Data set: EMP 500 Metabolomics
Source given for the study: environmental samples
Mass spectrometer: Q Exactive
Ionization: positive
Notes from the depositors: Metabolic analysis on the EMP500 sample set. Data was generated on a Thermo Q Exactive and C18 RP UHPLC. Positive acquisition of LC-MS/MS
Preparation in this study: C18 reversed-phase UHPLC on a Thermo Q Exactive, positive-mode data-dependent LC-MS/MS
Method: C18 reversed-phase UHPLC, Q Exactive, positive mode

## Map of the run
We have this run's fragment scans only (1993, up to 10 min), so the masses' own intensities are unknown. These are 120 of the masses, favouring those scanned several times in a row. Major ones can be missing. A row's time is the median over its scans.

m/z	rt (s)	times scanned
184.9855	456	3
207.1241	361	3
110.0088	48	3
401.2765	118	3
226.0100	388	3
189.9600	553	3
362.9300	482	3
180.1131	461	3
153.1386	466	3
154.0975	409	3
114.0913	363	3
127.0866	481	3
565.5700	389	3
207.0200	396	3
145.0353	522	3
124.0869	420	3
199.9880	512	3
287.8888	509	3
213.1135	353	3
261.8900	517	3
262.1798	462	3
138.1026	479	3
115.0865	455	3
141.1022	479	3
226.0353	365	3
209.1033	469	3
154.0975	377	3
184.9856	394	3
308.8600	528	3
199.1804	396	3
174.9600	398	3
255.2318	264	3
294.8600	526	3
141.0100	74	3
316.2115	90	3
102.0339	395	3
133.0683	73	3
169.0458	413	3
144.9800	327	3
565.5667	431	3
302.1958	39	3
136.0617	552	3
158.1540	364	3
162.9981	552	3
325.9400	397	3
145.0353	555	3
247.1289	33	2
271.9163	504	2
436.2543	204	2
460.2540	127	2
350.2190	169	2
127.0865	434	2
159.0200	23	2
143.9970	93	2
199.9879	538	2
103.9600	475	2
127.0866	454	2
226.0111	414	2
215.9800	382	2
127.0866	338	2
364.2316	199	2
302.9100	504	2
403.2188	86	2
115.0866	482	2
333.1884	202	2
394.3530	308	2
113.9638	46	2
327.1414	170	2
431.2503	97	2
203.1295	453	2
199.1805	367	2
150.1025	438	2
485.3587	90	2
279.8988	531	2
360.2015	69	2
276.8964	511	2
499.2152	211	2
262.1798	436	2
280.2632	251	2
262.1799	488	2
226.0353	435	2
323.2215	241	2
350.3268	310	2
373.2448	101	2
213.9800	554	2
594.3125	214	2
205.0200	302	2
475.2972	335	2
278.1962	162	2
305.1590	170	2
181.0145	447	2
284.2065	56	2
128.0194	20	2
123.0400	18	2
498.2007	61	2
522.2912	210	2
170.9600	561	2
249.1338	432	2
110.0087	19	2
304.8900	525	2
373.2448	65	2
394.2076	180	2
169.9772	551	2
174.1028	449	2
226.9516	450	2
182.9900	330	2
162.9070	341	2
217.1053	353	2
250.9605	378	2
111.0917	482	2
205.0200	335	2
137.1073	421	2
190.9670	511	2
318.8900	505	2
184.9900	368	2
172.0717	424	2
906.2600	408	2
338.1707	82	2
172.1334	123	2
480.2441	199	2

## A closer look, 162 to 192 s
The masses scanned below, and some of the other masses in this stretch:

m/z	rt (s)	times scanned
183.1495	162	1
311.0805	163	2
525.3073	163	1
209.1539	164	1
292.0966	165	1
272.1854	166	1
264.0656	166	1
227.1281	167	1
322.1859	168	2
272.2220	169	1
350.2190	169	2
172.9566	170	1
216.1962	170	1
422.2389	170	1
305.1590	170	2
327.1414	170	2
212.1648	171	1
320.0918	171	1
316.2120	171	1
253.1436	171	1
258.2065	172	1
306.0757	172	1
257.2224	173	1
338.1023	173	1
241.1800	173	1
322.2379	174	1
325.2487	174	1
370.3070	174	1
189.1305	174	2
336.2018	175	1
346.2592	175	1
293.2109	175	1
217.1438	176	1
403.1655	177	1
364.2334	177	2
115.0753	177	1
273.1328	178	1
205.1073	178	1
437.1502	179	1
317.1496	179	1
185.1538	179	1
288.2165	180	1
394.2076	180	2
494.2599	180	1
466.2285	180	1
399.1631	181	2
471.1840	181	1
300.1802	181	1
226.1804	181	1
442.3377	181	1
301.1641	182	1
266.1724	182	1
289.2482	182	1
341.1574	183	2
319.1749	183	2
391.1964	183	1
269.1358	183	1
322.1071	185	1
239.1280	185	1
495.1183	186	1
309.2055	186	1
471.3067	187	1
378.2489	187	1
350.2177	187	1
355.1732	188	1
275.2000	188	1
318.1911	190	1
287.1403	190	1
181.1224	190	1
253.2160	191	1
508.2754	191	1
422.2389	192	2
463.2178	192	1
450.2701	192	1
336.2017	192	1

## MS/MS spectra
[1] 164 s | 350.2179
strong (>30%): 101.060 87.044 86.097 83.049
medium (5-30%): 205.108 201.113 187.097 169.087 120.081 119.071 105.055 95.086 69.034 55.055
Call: Tentative composition C16H32NO7+. A better scan would help confirm this.
Peak formulas, by exact mass:
- 55.055: C4H7+
- 69.034: C4H5O+
- 83.049: C5H7O+
- 87.044: C4H7O2+
- 95.086: C7H11+
- 101.060: C5H9O2+
- 105.055: C4H9O3+
- 119.071: C5H11O3+
- 169.087: C9H13O3+
- 187.097: C9H15O4+
- 201.113: C10H17O4+
- 205.108: C9H17O5+

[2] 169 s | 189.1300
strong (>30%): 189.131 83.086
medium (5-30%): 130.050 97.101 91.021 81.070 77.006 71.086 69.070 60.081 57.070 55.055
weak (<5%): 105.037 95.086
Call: Ion C10H21OS+, likely [M+H]+ of C10H20OS; structure open.
Peak formulas, by exact mass:
- 55.055: C4H7+
- 57.070: C4H9+
- 69.070: C5H9+
- 71.086: C5H11+
- 77.006: C2H5OS+
- 81.070: C6H9+
- 83.086: C6H11+
- 91.021: C3H7OS+
- 95.086: C7H11+
- 97.101: C7H13+
- 105.037: C4H9OS+
- 189.131: C10H21OS+ precursor

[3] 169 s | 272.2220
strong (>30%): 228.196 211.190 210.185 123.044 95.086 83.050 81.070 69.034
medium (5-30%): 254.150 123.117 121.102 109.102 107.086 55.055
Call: The ion is C15H30NO3+.
Peak formulas, by exact mass:
- 55.055: C4H7+
- 69.034: C4H5O+
- 81.070: C6H9+
- 83.050: C5H7O+
- 95.086: C7H11+
- 107.086: C8H11+
- 109.102: C8H13+
- 121.102: C9H13+
- 123.044: C7H7O2+
- 123.117: C9H15+
- 210.185: C13H24NO+
- 228.196: C13H26NO2+

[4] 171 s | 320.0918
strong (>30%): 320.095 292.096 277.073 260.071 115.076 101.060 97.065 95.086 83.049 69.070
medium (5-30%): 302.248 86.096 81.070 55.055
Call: Neutral losses: C2H4O2 to 260.071. Candidate ion formulas, none certain: C19H14NO4+, score 0.86. If C19H14NO4+: fragments: 292.096 C18H14NO3+, 260.071 C17H10NO2+, 83.049 C5H7O+. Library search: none.

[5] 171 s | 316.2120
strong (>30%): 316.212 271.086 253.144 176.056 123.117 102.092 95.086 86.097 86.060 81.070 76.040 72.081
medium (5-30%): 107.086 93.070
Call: Tentative composition C16H30NO5+. A better scan would help confirm this.
Peak formulas, by exact mass:
- 72.081: C4H10N+
- 76.040: C2H6NO2+
- 81.070: C6H9+
- 86.060: C4H8NO+
- 86.097: C5H12N+
- 93.070: C7H9+
- 95.086: C7H11+
- 102.092: C5H12NO+
- 107.086: C8H11+
- 123.117: C9H15+
- 176.056: C6H10NO5+
- 253.144: C14H21O4+
- 316.212: C16H30NO5+ precursor

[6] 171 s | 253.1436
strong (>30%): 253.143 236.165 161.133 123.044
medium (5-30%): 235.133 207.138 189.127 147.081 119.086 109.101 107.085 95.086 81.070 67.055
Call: Ion C14H21O4+, likely [M+H]+ of C14H20O4; structure open.
Peak formulas, by exact mass:
- 67.055: C5H7+
- 81.070: C6H9+
- 95.086: C7H11+
- 107.085: C8H11+
- 109.101: C8H13+
- 119.086: C9H11+
- 123.044: C7H7O2+
- 147.081: C10H11O+
- 161.133: C12H17+
- 189.127: C13H17O+
- 207.138: C13H19O2+
- 235.133: C14H19O3+
- 253.143: C14H21O4+ precursor

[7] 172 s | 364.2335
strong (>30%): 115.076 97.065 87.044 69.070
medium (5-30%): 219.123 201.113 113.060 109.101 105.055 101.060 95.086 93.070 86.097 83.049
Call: The ion is C17H34NO7+.
Peak formulas, by exact mass:
- 69.070: C5H9+
- 83.049: C5H7O+
- 87.044: C4H7O2+
- 93.070: C7H9+
- 95.086: C7H11+
- 97.065: C6H9O+
- 101.060: C5H9O2+
- 105.055: C4H9O3+
- 109.101: C8H13+
- 113.060: C6H9O2+
- 115.076: C6H11O2+
- 201.113: C10H17O4+
- 219.123: C10H19O5+

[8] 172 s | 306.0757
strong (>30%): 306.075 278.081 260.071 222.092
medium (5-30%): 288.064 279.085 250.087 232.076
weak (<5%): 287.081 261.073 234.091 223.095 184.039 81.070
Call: Ion C18H12NO4+, likely [M+H]+ of C18H11NO4; structure open.
Peak formulas, by exact mass:
- 184.039: C11H6NO2+
- 222.092: C15H12NO+
- 232.076: C16H10NO+
- 234.091: C16H12NO+
- 250.087: C16H12NO2+
- 260.071: C17H10NO2+
- 278.081: C17H12NO3+
- 306.075: C18H12NO4+ precursor

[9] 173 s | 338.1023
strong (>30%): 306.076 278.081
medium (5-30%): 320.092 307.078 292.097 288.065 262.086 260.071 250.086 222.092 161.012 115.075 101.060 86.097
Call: Ion C19H16NO5+, likely [M+H]+ of C19H15NO5; structure open.
Peak formulas, by exact mass:
- 101.060: C5H9O2+
- 222.092: C15H12NO+
- 250.086: C16H12NO2+
- 260.071: C17H10NO2+
- 262.086: C17H12NO2+
- 278.081: C17H12NO3+
- 288.065: C18H10NO3+
- 292.097: C18H14NO3+
- 306.076: C18H12NO4+
- 320.092: C19H14NO4+
Possible structures for C19H15NO5 [M+H]+ (probability):
- COC(=O)C(=Cc1ccc(O)cc1)c1[nH]c2ccccc2c1C(=O)O 10%
- other 90%

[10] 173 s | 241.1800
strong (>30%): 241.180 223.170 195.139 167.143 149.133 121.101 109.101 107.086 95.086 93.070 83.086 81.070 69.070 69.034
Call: The ion is C14H25O3+. A better scan would help confirm this.
Peak formulas, by exact mass:
- 69.034: C4H5O+
- 69.070: C5H9+
- 81.070: C6H9+
- 83.086: C6H11+
- 93.070: C7H9+
- 95.086: C7H11+
- 107.086: C8H11+
- 109.101: C8H13+
- 121.101: C9H13+
- 149.133: C11H17+
- 167.143: C11H19O+
- 195.139: C12H19O2+
- 223.170: C14H23O2+
- 241.180: C14H25O3+ precursor

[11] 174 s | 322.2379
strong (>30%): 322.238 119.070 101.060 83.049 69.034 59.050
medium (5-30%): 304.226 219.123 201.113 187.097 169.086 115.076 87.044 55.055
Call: Ion C19H32NO3+, likely [M+NH4]+ of C19H28O3; structure open.
Peak formulas, by exact mass:
- 55.055: C4H7+
- 59.050: C3H7O+
- 69.034: C4H5O+
- 83.049: C5H7O+
- 87.044: C4H7O2+
- 101.060: C5H9O2+
- 115.076: C6H11O2+
- 119.070: C5H11O3+
- 169.086: C9H13O3+
- 304.226: C19H30NO2+
- 322.238: C19H32NO3+ precursor

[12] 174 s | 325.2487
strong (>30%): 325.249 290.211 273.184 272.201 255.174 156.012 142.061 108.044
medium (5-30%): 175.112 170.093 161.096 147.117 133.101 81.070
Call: Neutral losses: H2O + NH3 to 290.211. Low-mass fragments fit 147.117 C11H15+, 133.101 C10H13+, 81.070 C6H9+. Formula: undetermined. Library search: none.

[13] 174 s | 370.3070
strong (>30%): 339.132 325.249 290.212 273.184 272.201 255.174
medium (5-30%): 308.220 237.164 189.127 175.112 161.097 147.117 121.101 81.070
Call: Neutral losses: C2H7N to 325.249. Low-mass fragments fit 147.117 C11H15+, 121.101 C9H13+, 81.070 C6H9+. Formula: undetermined. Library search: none.

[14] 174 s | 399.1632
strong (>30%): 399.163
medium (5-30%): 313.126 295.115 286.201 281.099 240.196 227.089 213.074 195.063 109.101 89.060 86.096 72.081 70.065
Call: Low-mass fragments fit 109.101 C8H13+, 89.060 C4H9O2+, 86.096 C5H12N+, 72.081 C4H10N+, 70.065 C4H8N+. Commonly read as 89.060 (polyethylene glycol unit), 86.096 (leucine or isoleucine immonium), 70.065 (proline immonium), though other structures fit. Formula: undetermined. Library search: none.

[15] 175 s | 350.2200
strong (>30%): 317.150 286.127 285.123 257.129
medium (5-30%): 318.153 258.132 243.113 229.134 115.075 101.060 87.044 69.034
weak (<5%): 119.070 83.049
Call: Low-mass fragments fit 87.044 C4H7O2+, 69.034 C4H5O+. Formula: undetermined. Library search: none.

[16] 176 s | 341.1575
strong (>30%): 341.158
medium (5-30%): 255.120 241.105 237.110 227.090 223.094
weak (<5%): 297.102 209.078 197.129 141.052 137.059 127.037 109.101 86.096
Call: Low-mass fragments fit 86.096 C5H12N+. Candidate ion formulas, none certain: C15H26NaO7+, score 0.18. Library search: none.

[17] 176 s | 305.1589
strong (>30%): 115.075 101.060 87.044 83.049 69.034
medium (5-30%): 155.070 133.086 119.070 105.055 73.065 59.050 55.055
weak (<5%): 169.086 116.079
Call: Ion C14H25O7+, likely [M+H]+ of C14H24O7; structure open.
Peak formulas, by exact mass:
- 55.055: C4H7+
- 59.050: C3H7O+
- 69.034: C4H5O+
- 73.065: C4H9O+
- 83.049: C5H7O+
- 87.044: C4H7O2+
- 101.060: C5H9O2+
- 105.055: C4H9O3+
- 115.075: C6H11O2+
- 119.070: C5H11O3+
- 133.086: C6H13O3+
- 155.070: C8H11O3+
- 169.086: C9H13O3+

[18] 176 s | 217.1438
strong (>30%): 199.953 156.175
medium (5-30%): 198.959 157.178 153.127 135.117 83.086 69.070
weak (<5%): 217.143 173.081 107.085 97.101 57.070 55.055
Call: The ion is C11H21O4+. A better scan would help confirm this. Some main peaks are unassigned, so the spectrum may be mixed.

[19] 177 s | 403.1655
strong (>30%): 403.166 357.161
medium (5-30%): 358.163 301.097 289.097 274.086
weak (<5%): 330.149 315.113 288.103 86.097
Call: Tentative composition C24H23N2O4+.
Peak formulas, by exact mass:
- 274.086: C18H12NO2+
- 289.097: C18H13N2O2+
- 301.097: C19H13N2O2+
- 315.113: C20H15N2O2+
- 357.161: C23H21N2O2+
- 403.166: C24H23N2O4+ precursor

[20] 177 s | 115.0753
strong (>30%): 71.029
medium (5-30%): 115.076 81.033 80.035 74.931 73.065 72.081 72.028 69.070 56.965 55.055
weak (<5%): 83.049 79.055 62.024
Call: Ion C6H11O2+, likely [M+H]+ of C6H10O2; structure open.

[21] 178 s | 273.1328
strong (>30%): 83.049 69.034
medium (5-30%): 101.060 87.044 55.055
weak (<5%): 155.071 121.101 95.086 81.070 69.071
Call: Ion C13H21O6+, likely [M+H]+ of C13H20O6; structure open.
Peak formulas, by exact mass:
- 55.055: C4H7+
- 69.034: C4H5O+
- 81.070: C6H9+
- 83.049: C5H7O+
- 87.044: C4H7O2+
- 101.060: C5H9O2+
- 155.071: C8H11O3+
Possible structures for C13H20O6 [M+H]+ (probability):
- CC1CCC(=O)OC(C)CC(=O)OC(C)CC(=O)O1 (in silico) 15%
- CC1CC(=O)OC(CCCC2OC(=O)CC(C)O2)O1 11%
- CCC1CC(=O)OC(C)CC(=O)OC(C)CC(=O)O1 5%
- C=C(C)C(=O)OCC(CO)(CO)COC(=O)C(=C)C 4%
- other 65%

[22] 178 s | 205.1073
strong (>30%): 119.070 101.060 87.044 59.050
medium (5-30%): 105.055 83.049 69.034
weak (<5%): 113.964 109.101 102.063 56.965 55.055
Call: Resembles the [M+H]+ spectrum of Ethylene glycol diglycidyl ether (C(COCC1CO1)OCC1CO1, m/z 175.0965); the precursor differs by +CH2O. (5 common, 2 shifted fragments) That gives C9H16O5 ([M+H]+). The formula is firmer than the structure.
Peak formulas, by exact mass:
- 55.055: C4H7+
- 59.050: C3H7O+
- 83.049: C5H7O+
- 87.044: C4H7O2+
- 101.060: C5H9O2+
- 105.055: C4H9O3+
- 119.070: C5H11O3+

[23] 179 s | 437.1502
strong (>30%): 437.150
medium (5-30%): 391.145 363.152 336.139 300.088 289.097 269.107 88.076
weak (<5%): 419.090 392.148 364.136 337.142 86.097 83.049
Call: Ion C27H21N2O4+, likely [M+H]+ of C27H20N2O4; structure open.
Peak formulas, by exact mass:
- 83.049: C5H7O+
- 269.107: C19H13N2+
- 289.097: C18H13N2O2+
- 300.088: C19H12N2O2+•
- 336.139: C24H18NO+
- 363.152: C25H19N2O+
- 391.145: C26H19N2O2+
- 437.150: C27H21N2O4+ precursor

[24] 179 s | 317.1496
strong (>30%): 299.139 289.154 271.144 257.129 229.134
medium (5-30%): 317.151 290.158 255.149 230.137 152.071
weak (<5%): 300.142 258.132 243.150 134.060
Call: The ion is C17H21N2O4+.
Peak formulas, by exact mass:
- 134.060: C8H8NO+
- 152.071: C8H10NO2+
- 229.134: C14H17N2O+
- 243.150: C15H19N2O+
- 255.149: C16H19N2O+
- 257.129: C15H17N2O2+
- 271.144: C16H19N2O2+
- 289.154: C16H21N2O3+
- 299.139: C17H19N2O3+
- 317.151: C17H21N2O4+ precursor

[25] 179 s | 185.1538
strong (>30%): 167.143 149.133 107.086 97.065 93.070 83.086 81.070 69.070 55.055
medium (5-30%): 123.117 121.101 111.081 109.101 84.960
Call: Likely delta-Undecalactone, CCCCCCC1CCCC(=O)O1 or a close isomer (C11H20O2, [M+H]+).
Peak formulas, by exact mass:
- 55.055: C4H7+
- 69.070: C5H9+
- 81.070: C6H9+
- 83.086: C6H11+
- 93.070: C7H9+
- 97.065: C6H9O+
- 107.086: C8H11+
- 109.101: C8H13+
- 111.081: C7H11O+
- 121.101: C9H13+
- 123.117: C9H15+
- 149.133: C11H17+
- 167.143: C11H19O+
Possible structures (probability):
- delta-Undecalactone, CCCCCCC1CCCC(=O)O1 as [M+H]+ 31%
- 11-hydroxyundecanoic acid, O=C(O)CCCCCCCCCCO as [M+H-H2O]+ 6%
- CCCCCCC1(C)CCC(=O)O1 as [M+H]+ 4%
- other 59%

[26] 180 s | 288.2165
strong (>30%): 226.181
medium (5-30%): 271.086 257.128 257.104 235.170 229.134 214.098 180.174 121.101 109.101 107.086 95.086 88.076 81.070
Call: The ion is C15H30NO4+.
Peak formulas, by exact mass:
- 81.070: C6H9+
- 88.076: C4H10NO+
- 95.086: C7H11+
- 107.086: C8H11+
- 109.101: C8H13+
- 121.101: C9H13+
- 180.174: C12H22N+
- 226.181: C13H24NO2+
- 235.170: C15H23O2+

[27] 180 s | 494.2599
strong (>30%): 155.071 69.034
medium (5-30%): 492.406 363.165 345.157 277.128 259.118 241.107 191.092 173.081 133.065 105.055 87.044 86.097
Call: Ion C22H40NO11+, likely [M+NH4]+ of C22H36O11; structure open.
Peak formulas, by exact mass:
- 69.034: C4H5O+
- 87.044: C4H7O2+
- 105.055: C4H9O3+
- 133.065: C9H9O+
- 155.071: C8H11O3+
- 173.081: C8H13O4+
- 191.092: C8H15O5+
- 241.107: C12H17O5+
- 259.118: C12H19O6+
- 277.128: C12H21O7+
- 363.165: C16H27O9+
Possible structures for C22H36O11 [M+NH4]+ (probability):
- CCOC(=O)CC(C)OC(=O)CC(C)OC(=O)CC(C)OC(=O)CC(C)OC(=O)CC(C)O (in silico) 22%
- other 78%

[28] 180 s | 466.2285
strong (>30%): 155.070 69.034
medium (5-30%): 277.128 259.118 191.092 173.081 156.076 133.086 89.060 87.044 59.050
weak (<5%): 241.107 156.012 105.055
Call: [M+NH4]+ of C20H32O11; best candidate, uncertain: CC(O)CC(=O)OC(C)CC(=O)OC(C)CC(=O)OC(C)CC(=O)OC(C)CC(=O)O.
Peak formulas, by exact mass:
- 59.050: C3H7O+
- 69.034: C4H5O+
- 87.044: C4H7O2+
- 89.060: C4H9O2+
- 105.055: C4H9O3+
- 133.086: C6H13O3+
- 155.070: C8H11O3+
- 173.081: C8H13O4+
- 191.092: C8H15O5+
- 259.118: C12H19O6+
- 277.128: C12H21O7+
Possible structures for C20H32O11 [M+NH4]+ (probability):
- CC(O)CC(=O)OC(C)CC(=O)OC(C)CC(=O)OC(C)CC(=O)OC(C)CC(=O)O 66%
- other 34%

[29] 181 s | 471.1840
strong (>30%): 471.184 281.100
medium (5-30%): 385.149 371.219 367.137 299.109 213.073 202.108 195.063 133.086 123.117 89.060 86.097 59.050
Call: Elutes with scan 28, and together they fit one molecule, C20H32O11, as [M+NH4]+ there and [M+Na]+ here. Going by this scan only: Low-mass fragments fit 123.117 C9H15+, 89.060 C4H9O2+, 86.097 C5H12N+, 59.050 C3H7O+. Commonly read as 89.060 (polyethylene glycol unit), 86.097 (leucine or isoleucine immonium), though other structures fit. Formula: undetermined. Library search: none.

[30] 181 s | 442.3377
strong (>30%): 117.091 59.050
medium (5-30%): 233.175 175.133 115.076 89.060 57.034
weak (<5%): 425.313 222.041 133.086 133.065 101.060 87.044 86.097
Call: Likely PPG (7), CC(O)COC(C)COC(C)COC(C)COC(C)COC(C)COC(C)CO (C21H44O8, [M+NH4]+).
Peak formulas, by exact mass:
- 57.034: C3H5O+
- 59.050: C3H7O+
- 89.060: C4H9O2+
- 115.076: C6H11O2+
- 117.091: C6H13O2+
- 133.086: C6H13O3+
- 175.133: C9H19O3+
- 233.175: C12H25O4+
Possible structures for C21H44O8 [M+NH4]+ (probability):
- PPG (7), CC(O)COC(C)COC(C)COC(C)COC(C)COC(C)COC(C)CO 85%
- CC(O)COCC(C)OCC(C)OCC(C)OCC(C)OCC(C)OCC(C)O 3%
- other 12%

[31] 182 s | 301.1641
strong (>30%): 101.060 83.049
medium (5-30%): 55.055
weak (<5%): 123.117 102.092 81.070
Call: Tentative composition C15H25O6+.
Peak formulas, by exact mass:
- 55.055: C4H7+
- 83.049: C5H7O+
- 101.060: C5H9O2+
Possible structures for C15H24O6 [M+H]+ (probability):
- 4,8,12-triethyl-1,5,9-trioxacyclododecane-2,6,10-trione, CCC1CC(=O)OC(CC)CC(=O)OC(CC)CC(=O)O1 10%
- 1,7,13-trioxacyclooctadecane-2,8,14-trione, O=C1CCCCOC(=O)CCCCOC(=O)CCCCO1 4%
- other 86%

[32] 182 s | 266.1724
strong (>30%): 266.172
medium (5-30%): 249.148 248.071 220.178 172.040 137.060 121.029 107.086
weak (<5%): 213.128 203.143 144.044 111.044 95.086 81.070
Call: The ion is C13H25NNaO3+. This ion alone may not settle the call.

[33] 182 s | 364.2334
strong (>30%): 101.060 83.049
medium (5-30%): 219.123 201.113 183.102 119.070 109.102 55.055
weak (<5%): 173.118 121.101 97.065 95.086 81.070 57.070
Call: Tentative composition C17H34NO7+.
Peak formulas, by exact mass:
- 55.055: C4H7+
- 83.049: C5H7O+
- 101.060: C5H9O2+
- 109.102: C8H13+
- 119.070: C5H11O3+
- 183.102: C10H15O3+
- 201.113: C10H17O4+
- 219.123: C10H19O5+

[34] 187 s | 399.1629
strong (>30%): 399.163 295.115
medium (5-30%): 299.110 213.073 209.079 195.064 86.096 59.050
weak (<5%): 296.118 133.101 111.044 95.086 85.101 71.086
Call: Low-mass fragments fit 111.044 C6H7O2+, 95.086 C7H11+, 86.096 C5H12N+, 71.086 C5H11+, 59.050 C3H7O+. Formula: undetermined. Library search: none.

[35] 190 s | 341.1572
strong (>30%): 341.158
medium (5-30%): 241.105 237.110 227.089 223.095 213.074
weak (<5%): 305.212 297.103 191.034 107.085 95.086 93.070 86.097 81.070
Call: Low-mass fragments fit 107.085 C8H11+, 95.086 C7H11+, 93.070 C7H9+, 86.097 C5H12N+, 81.070 C6H9+. Formula: undetermined. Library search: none.

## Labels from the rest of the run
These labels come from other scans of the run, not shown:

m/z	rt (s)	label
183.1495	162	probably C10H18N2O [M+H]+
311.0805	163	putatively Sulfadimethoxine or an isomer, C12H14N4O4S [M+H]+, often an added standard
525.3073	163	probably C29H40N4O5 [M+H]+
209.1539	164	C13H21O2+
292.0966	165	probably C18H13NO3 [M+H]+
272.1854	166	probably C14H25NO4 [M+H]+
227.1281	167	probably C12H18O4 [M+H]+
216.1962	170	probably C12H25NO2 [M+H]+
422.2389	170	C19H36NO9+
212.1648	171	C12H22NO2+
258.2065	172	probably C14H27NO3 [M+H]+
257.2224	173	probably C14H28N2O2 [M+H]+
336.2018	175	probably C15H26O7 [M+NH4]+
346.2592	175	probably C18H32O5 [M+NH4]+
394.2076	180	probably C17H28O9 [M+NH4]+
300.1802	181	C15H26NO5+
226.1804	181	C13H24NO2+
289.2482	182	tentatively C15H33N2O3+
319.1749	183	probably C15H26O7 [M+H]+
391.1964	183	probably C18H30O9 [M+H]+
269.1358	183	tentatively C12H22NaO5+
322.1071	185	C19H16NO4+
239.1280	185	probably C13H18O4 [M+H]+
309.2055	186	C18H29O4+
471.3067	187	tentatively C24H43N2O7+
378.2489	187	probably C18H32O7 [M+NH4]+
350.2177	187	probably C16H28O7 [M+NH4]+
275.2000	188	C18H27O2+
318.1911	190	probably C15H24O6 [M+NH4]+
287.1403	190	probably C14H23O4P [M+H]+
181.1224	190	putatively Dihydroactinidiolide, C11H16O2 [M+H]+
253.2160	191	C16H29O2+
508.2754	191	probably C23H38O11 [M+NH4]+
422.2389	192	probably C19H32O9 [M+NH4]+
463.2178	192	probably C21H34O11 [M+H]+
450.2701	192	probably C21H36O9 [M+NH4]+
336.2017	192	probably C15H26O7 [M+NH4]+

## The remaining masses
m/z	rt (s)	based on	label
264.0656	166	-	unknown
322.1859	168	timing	probably [M+NH4]+ of the molecule that gives 305.1590 (C14H24O7)
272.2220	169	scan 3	C15H30NO3+
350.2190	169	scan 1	tentatively C16H32NO7+
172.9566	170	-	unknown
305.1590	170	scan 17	probably C14H24O7 [M+H]+
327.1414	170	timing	probably [M+Na]+ of the molecule that gives 305.1590 (C14H24O7)
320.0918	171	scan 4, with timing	probably [M+H-H2O]+ of the molecule that gives 338.1023 (C19H15NO5)
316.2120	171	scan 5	tentatively C16H30NO5+
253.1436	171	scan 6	probably C14H20O4 [M+H]+
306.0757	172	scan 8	probably C18H11NO4 [M+H]+
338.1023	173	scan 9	probably C19H15NO5 [M+H]+
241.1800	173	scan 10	probably C14H25O3+
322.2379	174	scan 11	probably C19H28O3 [M+NH4]+
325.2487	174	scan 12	unknown
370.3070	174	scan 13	unknown
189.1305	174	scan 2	probably C10H20OS [M+H]+
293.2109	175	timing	probably [M+H-2H2O]+ of the molecule that gives 346.2592 (C18H32O5)
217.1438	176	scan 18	probably C11H21O4+ (the spectrum may be mixed)
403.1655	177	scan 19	tentatively C24H23N2O4+
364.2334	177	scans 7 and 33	C17H34NO7+
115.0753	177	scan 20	probably C6H10O2 [M+H]+
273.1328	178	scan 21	probably C13H20O6 [M+H]+
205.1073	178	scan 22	probably C9H16O5 [M+H]+
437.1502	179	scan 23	probably C27H20N2O4 [M+H]+
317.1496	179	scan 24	C17H21N2O4+
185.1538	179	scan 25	likely delta-Undecalactone or an isomer, C11H20O2 [M+H]+
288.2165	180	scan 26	C15H30NO4+
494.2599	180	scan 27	probably C22H36O11 [M+NH4]+
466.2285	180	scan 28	tentatively CC(O)CC(=O)OC(C)CC(=O)OC(C)CC(=O)OC(C)CC(=O)OC(C)CC(=O)O, C20H32O11 [M+NH4]+
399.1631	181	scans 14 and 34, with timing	probably [M+Na]+ of the molecule that gives 394.2076 (C17H28O9)
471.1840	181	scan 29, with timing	probably [M+Na]+ of the molecule that gives 466.2285 (C20H32O11)
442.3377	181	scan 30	likely PPG (7), C21H44O8 [M+NH4]+, usually a lab contaminant
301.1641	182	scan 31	tentatively C15H25O6+
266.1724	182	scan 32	probably C13H25NNaO3+
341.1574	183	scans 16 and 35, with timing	probably [M+Na]+ of the molecule that gives 319.1749 (C15H26O7)
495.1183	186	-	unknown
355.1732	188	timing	probably [M+Na]+ of the molecule that gives 350.2177 (C16H28O7)

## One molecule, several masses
- At 170 s, 3 masses probably come from one molecule, C14H24O7: 305.1590 [M+H]+, 327.1414 [M+Na]+ and 322.1859 [M+NH4]+.
- At 173 s, 2 masses probably come from one molecule, C19H15NO5: 338.1023 [M+H]+ and 320.0918 [M+H-H2O]+.
- At 175 s, 2 masses probably come from one molecule, C18H32O5: 346.2592 [M+NH4]+ and 293.2109 [M+H-2H2O]+.
- At 180 s, 2 masses probably come from one molecule, C17H28O9: 394.2076 [M+NH4]+ and 399.1631 [M+Na]+.
- At 180 s, 2 masses probably come from one molecule, tentatively CC(O)CC(=O)OC(C)CC(=O)OC(C)CC(=O)OC(C)CC(=O)OC(C)CC(=O)O (C20H32O11): 466.2285 [M+NH4]+ and 471.1840 [M+Na]+.
- At 183 s, 2 masses probably come from one molecule, C15H26O7: 319.1749 [M+H]+ and 341.1574 [M+Na]+.
- At 187 s, 2 masses probably come from one molecule, C16H28O7: 350.2177 [M+NH4]+ and 355.1732 [M+Na]+.